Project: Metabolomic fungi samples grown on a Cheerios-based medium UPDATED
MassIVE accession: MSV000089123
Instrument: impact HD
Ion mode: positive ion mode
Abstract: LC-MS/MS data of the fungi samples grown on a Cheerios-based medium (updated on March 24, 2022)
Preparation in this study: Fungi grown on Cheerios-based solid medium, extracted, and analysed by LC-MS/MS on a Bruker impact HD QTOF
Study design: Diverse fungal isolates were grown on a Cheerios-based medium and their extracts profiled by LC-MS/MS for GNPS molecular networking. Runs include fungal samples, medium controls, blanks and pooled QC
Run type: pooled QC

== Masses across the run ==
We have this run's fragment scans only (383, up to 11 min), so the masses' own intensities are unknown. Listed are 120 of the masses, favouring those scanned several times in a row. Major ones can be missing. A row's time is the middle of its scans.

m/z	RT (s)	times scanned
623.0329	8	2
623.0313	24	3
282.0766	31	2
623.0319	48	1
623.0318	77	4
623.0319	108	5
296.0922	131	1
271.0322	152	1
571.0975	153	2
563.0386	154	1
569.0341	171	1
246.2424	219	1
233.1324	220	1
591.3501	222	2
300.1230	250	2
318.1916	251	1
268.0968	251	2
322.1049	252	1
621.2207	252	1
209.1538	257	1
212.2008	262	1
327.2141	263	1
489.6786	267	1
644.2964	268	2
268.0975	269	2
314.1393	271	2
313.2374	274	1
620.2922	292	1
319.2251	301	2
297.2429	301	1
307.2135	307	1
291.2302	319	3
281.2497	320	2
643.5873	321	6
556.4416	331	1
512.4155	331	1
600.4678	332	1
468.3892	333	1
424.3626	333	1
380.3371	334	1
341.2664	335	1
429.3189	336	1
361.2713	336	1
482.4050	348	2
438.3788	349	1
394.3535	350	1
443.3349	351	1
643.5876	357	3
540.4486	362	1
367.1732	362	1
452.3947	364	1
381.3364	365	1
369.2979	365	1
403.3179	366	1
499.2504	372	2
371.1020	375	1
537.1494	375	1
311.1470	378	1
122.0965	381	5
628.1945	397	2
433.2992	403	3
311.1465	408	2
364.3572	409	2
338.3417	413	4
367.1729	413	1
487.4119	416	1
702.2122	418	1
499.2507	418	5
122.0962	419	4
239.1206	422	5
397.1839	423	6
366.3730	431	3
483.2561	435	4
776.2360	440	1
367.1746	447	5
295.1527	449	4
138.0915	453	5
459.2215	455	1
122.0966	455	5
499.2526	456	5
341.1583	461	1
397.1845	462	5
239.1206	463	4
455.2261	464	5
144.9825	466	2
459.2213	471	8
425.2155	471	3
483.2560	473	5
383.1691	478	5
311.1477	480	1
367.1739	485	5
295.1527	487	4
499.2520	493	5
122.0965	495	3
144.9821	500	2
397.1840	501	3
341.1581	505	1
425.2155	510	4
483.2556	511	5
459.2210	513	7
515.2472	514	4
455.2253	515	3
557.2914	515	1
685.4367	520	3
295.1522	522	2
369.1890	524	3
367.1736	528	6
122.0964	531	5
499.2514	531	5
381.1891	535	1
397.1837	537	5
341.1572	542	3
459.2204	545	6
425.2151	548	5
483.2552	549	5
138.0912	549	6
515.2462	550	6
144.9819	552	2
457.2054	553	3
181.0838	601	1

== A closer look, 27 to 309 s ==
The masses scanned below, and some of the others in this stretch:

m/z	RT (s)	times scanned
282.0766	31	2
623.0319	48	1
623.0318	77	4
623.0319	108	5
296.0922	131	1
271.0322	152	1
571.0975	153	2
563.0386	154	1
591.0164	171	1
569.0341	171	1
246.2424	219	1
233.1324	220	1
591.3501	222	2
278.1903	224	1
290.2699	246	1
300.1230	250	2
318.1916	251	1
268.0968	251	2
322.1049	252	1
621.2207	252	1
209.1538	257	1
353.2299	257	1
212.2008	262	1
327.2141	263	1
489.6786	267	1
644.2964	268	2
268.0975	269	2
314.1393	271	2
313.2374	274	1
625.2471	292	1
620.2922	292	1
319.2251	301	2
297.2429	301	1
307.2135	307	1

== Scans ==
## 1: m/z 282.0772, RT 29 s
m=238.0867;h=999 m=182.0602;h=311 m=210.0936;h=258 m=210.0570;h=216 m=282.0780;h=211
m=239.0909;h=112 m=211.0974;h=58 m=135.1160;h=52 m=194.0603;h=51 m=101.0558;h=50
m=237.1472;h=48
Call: Mass differences fit CO2 to 238.0867. Small ions: 135.1160 C10H15+. Ranked ion formulas (unconfirmed): C13H13FNO5+ 0.11; C11H17NNaO4S+ 0.09. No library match.

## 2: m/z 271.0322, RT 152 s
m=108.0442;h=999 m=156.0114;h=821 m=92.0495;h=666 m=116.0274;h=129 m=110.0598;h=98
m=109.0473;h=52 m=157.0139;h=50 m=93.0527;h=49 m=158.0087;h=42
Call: [M+H]+ of sulfamethizole (C9H10N4O2S2); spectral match. Cc1nnc(NS(=O)(=O)c2ccc(N)cc2)s1.
Peaks: 92.0495 C6H6N+ | 108.0442 C6H6NO+ | 110.0598 C6H8NO+ | 116.0274 C3H6N3S+ | 156.0114 C6H6NO2S+

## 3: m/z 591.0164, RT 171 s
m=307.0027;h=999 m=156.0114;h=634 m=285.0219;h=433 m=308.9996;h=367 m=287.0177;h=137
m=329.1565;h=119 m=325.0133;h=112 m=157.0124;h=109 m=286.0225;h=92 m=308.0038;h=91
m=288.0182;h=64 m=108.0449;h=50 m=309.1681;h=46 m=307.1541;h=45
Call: The ion is C20H18Cl2N8NaO4S2+. Estimated probability 0.97. Class: Benzene and substituted derivatives.
Peaks: 108.0449 C6H6NO+

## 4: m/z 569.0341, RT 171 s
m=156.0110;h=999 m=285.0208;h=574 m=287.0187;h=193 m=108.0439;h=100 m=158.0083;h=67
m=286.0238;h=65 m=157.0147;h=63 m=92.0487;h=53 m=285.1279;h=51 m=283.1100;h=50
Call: The ion is C20H19Cl2N8O4S2+. Estimated probability 1.00.
Peaks: 92.0487 C6H6N+ | 108.0439 C6H6NO+

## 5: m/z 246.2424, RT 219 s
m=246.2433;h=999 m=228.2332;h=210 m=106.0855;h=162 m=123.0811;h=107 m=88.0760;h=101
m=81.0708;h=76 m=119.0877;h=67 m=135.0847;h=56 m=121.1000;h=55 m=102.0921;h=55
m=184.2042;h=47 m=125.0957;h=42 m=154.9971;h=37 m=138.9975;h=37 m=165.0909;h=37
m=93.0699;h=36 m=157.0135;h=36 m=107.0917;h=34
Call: The ion is C14H32NO2+. Estimated probability 0.96.
Structure candidates, most likely first: Myristic acid, CCCCCCCCCCCCCC(=O)O as [M+NH4]+ 22% | 2-[decyl(2-hydroxyethyl)amino]ethanol, CCCCCCCCCCN(CCO)CCO as [M+H]+ 11% | not listed 67%
Peaks: 81.0708 C6H9+ | 88.0760 C4H10NO+ | 93.0699 C7H9+ | 102.0921 C5H12NO+ | 106.0855 C4H12NO2+ | 121.1000 C9H13+ | 125.0957 C8H13O+ | 184.2042 C12H26N+ loss of C2H6O2 | 228.2332 C14H30NO+ loss of H2O | 246.2433 precursor

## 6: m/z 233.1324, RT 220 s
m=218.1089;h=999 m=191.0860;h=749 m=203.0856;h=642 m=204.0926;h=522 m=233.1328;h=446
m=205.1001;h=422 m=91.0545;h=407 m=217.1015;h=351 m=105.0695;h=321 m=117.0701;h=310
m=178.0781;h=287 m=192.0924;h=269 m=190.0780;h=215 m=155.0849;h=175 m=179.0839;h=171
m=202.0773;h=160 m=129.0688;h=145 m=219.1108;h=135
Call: The ion is C18H17+. Estimated probability 1.00. Class: Dibenzocycloheptenes.
Peaks: 91.0545 C7H7+ | 105.0695 C8H9+ | 117.0701 C9H9+ | 129.0688 C10H9+ | 155.0849 C12H11+ loss of C6H6 | 178.0781 C14H10+• | 190.0780 C15H10+• | 191.0860 C15H11+ loss of C3H6 | 192.0924 C15H12+• | 203.0856 C16H11+ loss of C2H6 | 204.0926 C16H12+• | 205.1001 C16H13+ loss of C2H4 | 217.1015 C17H13+ loss of CH4 | 218.1089 C17H14+• | 233.1328 precursor

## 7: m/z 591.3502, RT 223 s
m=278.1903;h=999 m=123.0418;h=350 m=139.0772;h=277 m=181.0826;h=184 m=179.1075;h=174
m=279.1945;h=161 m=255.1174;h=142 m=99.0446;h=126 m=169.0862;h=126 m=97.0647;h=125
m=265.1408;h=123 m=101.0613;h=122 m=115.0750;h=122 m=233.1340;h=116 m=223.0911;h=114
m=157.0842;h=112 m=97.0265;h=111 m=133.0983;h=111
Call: Small ions: 99.0446 C5H7O2+. No confident formula. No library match.

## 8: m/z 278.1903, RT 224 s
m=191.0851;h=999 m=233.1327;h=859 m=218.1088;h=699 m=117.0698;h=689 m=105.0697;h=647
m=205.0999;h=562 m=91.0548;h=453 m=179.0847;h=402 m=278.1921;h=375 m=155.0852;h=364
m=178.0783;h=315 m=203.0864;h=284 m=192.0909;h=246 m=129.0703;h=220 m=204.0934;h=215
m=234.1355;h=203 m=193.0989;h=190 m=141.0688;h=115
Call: The ion is C20H24N+. Estimated probability 1.00.
Peaks: 91.0548 C7H7+ | 105.0697 C8H9+ | 117.0698 C9H9+ | 129.0703 C10H9+ | 141.0688 C11H9+ | 155.0852 C12H11+ | 178.0783 C14H10+• | 191.0851 C15H11+ loss of C5H13N | 204.0934 C16H12+• | 205.0999 C16H13+ loss of C4H11N | 218.1088 C17H14+• | 233.1327 C18H17+ loss of C2H7N | 278.1921 precursor

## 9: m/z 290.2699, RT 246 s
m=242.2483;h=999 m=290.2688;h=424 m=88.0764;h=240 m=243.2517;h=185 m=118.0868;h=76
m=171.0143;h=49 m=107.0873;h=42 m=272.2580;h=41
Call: Tentative composition C16H36NO3+. Estimated probability 0.50.
Structure candidates for C16H36NO3 [M]+, most likely first: dodecyl-hydroxy-bis(2-hydroxyethyl)azanium, CCCCCCCCCCCC[N+](O)(CCO)CCO 43% | not listed 57%
Peaks: 88.0764 C4H10NO+ | 118.0868 C5H12NO2+ | 242.2483 C15H32NO+ loss of CH4O2 | 272.2580 C16H34NO2+ loss of H2O | 290.2688 precursor

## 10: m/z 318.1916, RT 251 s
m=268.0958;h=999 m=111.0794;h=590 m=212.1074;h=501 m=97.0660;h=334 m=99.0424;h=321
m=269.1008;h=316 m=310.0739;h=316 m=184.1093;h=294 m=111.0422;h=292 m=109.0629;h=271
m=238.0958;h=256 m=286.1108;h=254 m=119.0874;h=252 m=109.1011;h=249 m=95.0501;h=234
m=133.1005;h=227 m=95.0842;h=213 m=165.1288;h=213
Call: Small ions: 133.1005 C10H13+, 109.1011 C8H13+, 95.0501 C6H7O+. No confident formula. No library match.

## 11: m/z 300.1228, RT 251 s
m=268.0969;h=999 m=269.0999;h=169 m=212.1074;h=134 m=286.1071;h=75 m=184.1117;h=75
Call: C17H18NO4+; most likely C17H17NO4 as [M+H]+. No structure assigned. Estimated probability 1.00.
Structure candidates for C17H17NO4 [M+H]+, most likely first: COC(=O)c1cc2cc3c4c(c2oc1=O)CCCN4CCC3 (in silico) 20% | not listed 80%
Peaks: 184.1117 C13H14N+ | 212.1074 C14H14NO+ loss of C3H4O3 | 268.0969 C16H14NO3+ loss of CH4O | 286.1071 C16H16NO4+ loss of CH2

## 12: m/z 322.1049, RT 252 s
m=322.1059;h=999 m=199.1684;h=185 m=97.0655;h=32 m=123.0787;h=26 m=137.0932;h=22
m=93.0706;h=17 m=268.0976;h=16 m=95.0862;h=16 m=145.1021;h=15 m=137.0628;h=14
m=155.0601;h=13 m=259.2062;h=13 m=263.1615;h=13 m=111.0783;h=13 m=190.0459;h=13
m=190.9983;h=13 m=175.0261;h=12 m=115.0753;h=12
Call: Elutes with scan 11, and the two masses fit one molecule, C17H17NO4, as [M+H]+ there and [M+Na]+ here. So this ion is probably C17H17NNaO4+.

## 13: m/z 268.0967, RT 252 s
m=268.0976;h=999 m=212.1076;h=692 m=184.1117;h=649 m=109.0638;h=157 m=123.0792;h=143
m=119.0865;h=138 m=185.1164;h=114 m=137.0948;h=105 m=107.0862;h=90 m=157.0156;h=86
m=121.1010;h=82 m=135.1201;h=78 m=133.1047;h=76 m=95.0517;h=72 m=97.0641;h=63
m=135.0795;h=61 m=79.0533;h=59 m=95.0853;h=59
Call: Tentative composition C16H14NO3+. Estimated probability 0.86.
Peaks: 79.0533 C6H7+ | 97.0641 C6H9O+ | 109.0638 C7H9O+ | 184.1117 C13H14N+ loss of C3O3 | 212.1076 C14H14NO+ loss of C2O2 | 268.0976 precursor

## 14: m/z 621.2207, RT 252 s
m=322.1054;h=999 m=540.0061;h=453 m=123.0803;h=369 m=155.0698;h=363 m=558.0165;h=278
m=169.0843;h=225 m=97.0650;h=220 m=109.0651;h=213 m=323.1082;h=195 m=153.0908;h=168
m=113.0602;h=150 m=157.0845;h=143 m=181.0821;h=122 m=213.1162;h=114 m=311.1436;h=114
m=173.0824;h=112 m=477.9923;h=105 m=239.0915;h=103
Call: Elutes with scan 11, and the two masses fit one molecule, C17H17NO4, as [M+H]+ there and [2M+Na]+ here. The ion is then C34H34N2NaO8+.
Peaks: 97.0650 C6H9O+ | 109.0651 C7H9O+ | 113.0602 C6H9O2+ | 153.0908 C9H13O2+ | 155.0698 C8H11O3+ | 157.0845 C8H13O3+ | 173.0824 C11H11NO+• | 239.0915 C12H15O5+

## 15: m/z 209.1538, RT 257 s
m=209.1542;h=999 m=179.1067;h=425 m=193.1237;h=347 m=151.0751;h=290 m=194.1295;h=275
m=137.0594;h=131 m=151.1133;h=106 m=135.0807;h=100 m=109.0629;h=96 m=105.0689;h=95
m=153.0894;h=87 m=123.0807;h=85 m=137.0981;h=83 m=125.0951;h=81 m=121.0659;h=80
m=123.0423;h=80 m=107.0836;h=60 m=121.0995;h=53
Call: C13H21O2+; most likely C13H20O2 as [M+H]+. No structure assigned. Estimated probability 0.95.
Peaks: 105.0689 C8H9+ | 125.0951 C8H13O+ loss of C5H8O | 135.0807 C9H11O+ loss of C4H10O | 151.0751 C9H11O2+ loss of C4H10 | 153.0894 C9H13O2+ loss of C4H8 | 179.1067 C11H15O2+ loss of C2H6 | 194.1295 C12H18O2+• | 209.1542 precursor

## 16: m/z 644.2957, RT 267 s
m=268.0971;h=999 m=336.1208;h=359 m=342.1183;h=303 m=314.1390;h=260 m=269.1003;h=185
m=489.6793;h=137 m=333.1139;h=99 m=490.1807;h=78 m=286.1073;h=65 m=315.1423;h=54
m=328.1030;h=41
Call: Likely Coumarin 314, CCOC(=O)c1cc2cc3c4c(c2oc1=O)CCCN4CCC3 (C18H19NO4, [2M+NH4]+). This ion alone may not settle the call. Estimated probability 0.82.
Peaks: 268.0971 C16H14NO3+ | 286.1073 C16H16NO4+ | 314.1390 C18H20NO4+ | 328.1030 C14H18NO8+ | 342.1183 C15H20NO8+

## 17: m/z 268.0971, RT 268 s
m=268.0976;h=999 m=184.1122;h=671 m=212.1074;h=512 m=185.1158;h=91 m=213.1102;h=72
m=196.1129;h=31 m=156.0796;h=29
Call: The ion is C16H14NO3+. Estimated probability 0.99. Class: Coumarins and derivatives. May be an in-source fragment.
Peaks: 156.0796 C11H10N+ | 184.1122 C13H14N+ loss of C3O3 | 196.1129 C14H14N+ loss of C2O3 | 212.1074 C14H14NO+ loss of C2O2 | 268.0976 precursor

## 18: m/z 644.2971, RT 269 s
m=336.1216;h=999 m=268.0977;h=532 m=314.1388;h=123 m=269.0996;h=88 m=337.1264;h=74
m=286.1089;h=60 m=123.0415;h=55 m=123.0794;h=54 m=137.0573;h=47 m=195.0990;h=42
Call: Likely Coumarin 314, CCOC(=O)c1cc2cc3c4c(c2oc1=O)CCCN4CCC3 (C18H19NO4, [2M+NH4]+). This ion alone may not settle the call. Estimated probability 0.78.
Peaks: 268.0977 C16H14NO3+ | 314.1388 C18H20NO4+ | 336.1216 C20H18NO4+

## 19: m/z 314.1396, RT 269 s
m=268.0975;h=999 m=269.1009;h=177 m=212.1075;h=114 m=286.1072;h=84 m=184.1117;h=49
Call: Elutes with scan 16, and the two masses fit one molecule, C18H19NO4, as [2M+NH4]+ there and [M+H]+ here. Likely Coumarin 314, CCOC(=O)c1cc2cc3c4c(c2oc1=O)CCCN4CCC3 (C18H19NO4, [M+H]+). Estimated probability 0.89.
Structure candidates for C18H19NO4 [M+H]+, most likely first: Coumarin 314, CCOC(=O)c1cc2cc3c4c(c2oc1=O)CCCN4CCC3 89% | not listed 11%
Peaks: 184.1117 C13H14N+ | 212.1075 C14H14NO+ | 268.0975 C16H14NO3+ loss of C2H6O | 286.1072 C16H16NO4+ loss of C2H4

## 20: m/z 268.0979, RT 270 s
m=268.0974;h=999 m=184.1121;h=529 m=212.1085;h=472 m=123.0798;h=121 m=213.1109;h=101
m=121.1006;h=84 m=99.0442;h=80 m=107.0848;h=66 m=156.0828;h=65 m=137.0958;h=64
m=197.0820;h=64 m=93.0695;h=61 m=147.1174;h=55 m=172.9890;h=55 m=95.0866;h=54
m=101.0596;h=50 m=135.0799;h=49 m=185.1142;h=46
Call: The ion is C16H14NO3+. A better scan would help confirm this.

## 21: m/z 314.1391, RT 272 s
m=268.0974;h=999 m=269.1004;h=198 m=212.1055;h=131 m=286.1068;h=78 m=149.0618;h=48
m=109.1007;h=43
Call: Comes out with scan 16, and the two masses fit one molecule, C18H19NO4, as [2M+NH4]+ there and [M+H]+ here. Likely Coumarin 314, CCOC(=O)c1cc2cc3c4c(c2oc1=O)CCCN4CCC3 (C18H19NO4, [M+H]+). Estimated probability 0.87. Class: Coumarins and derivatives.
Structure candidates for C18H19NO4 [M+H]+, most likely first: Coumarin 314, CCOC(=O)c1cc2cc3c4c(c2oc1=O)CCCN4CCC3 87% | not listed 13%
Peaks: 109.1007 C8H13+ | 212.1055 C14H14NO+ | 268.0974 C16H14NO3+ loss of C2H6O | 286.1068 C16H16NO4+ loss of C2H4

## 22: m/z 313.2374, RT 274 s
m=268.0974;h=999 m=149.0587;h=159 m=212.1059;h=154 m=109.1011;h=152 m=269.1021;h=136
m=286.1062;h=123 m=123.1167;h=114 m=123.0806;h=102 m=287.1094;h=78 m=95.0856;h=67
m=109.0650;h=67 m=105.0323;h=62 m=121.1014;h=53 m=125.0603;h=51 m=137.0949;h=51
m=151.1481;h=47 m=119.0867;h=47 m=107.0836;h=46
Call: C18H33O4+; most likely C18H32O4 as [M+H]+. No structure assigned. Some main peaks are unassigned, so the spectrum may be mixed.

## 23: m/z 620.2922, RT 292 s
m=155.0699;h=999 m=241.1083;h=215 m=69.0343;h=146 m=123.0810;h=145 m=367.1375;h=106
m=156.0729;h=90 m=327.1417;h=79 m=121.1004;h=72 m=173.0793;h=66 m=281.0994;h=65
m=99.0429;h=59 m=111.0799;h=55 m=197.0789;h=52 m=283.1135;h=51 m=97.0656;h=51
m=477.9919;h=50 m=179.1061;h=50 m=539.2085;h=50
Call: Tentative composition C28H46NO14+. Estimated probability 0.59.
Peaks: 69.0343 C4H5O+ | 97.0656 C6H9O+ | 99.0429 C5H7O2+ | 111.0799 C7H11O+ | 121.1004 C9H13+ | 155.0699 C8H11O3+ | 173.0793 C8H13O4+ | 179.1061 C11H15O2+ | 197.0789 C10H13O4+ | 241.1083 C12H17O5+ | 281.0994 C14H17O6+ | 327.1417 C16H23O7+ | 367.1375 C18H23O8+ | 539.2085 C26H35O12+

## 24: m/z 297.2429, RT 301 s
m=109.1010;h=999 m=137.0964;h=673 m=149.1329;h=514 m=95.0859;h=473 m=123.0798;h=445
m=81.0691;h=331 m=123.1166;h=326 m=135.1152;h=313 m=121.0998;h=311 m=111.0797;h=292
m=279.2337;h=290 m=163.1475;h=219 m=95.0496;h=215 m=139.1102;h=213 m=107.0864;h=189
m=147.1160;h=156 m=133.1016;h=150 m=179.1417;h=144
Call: The ion is C18H33O3+. Estimated probability 1.00.
Peaks: 81.0691 C6H9+ | 95.0496 C6H7O+ | 95.0859 C7H11+ | 107.0864 C8H11+ | 109.1010 C8H13+ | 111.0797 C7H11O+ | 121.0998 C9H13+ | 123.1166 C9H15+ | 133.1016 C10H13+ | 137.0964 C9H13O+ | 147.1160 C11H15+ | 149.1329 C11H17+ | 163.1475 C12H19+ | 179.1417 C12H19O+

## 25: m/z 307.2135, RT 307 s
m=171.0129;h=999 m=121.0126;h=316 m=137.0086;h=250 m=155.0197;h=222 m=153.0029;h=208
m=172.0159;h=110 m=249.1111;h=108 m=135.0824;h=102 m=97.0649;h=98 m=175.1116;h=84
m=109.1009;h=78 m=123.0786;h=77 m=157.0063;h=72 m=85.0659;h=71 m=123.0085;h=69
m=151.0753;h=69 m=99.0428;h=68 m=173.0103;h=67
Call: Small ions: 109.1009 C8H13+. No confident formula. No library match.

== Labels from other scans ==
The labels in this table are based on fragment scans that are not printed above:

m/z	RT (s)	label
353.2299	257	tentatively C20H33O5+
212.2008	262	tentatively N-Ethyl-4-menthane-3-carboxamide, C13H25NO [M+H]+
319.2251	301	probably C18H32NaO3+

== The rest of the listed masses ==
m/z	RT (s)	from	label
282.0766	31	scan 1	unknown
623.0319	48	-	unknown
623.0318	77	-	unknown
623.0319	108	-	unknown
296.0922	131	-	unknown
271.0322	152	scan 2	putatively sulfamethizole, C9H10N4O2S2 [M+H]+, often an added standard
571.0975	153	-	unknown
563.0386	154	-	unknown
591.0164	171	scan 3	C20H18Cl2N8NaO4S2+
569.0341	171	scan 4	C20H19Cl2N8O4S2+
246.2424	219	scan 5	C14H32NO2+
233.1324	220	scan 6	C18H17+
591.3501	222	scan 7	unknown
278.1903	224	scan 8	C20H24N+
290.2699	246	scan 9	tentatively C16H36NO3+
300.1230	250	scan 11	probably C17H17NO4 [M+H]+
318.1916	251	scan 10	unknown
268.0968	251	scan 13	tentatively C16H14NO3+
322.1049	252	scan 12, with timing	probably [M+Na]+ of the molecule that gives 300.1230 (C17H17NO4)
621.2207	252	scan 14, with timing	probably [2M+Na]+ of the molecule that gives 300.1230 (C17H17NO4)
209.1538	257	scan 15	probably C13H20O2 [M+H]+
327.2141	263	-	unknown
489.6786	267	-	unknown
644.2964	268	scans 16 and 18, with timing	probably [2M+NH4]+ of the molecule that gives 314.1393 (likely Coumarin 314), usually a lab contaminant
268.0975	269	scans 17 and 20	C16H14NO3+
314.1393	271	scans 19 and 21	likely Coumarin 314, C18H19NO4 [M+H]+, usually a lab contaminant
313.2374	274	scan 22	probably C18H32O4 [M+H]+ (the spectrum may be mixed)
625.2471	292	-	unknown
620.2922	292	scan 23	tentatively C28H46NO14+
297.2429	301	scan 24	C18H33O3+
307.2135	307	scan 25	unknown

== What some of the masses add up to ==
- At 250 s, 3 masses probably come from one molecule, C17H17NO4: 300.1230 [M+H]+, 322.1049 [M+Na]+ and 621.2207 [2M+Na]+.
- At 271 s, 2 masses probably come from one molecule, likely Coumarin 314 (C18H19NO4), usually a lab contaminant: 314.1393 [M+H]+ and 644.2964 [2M+NH4]+.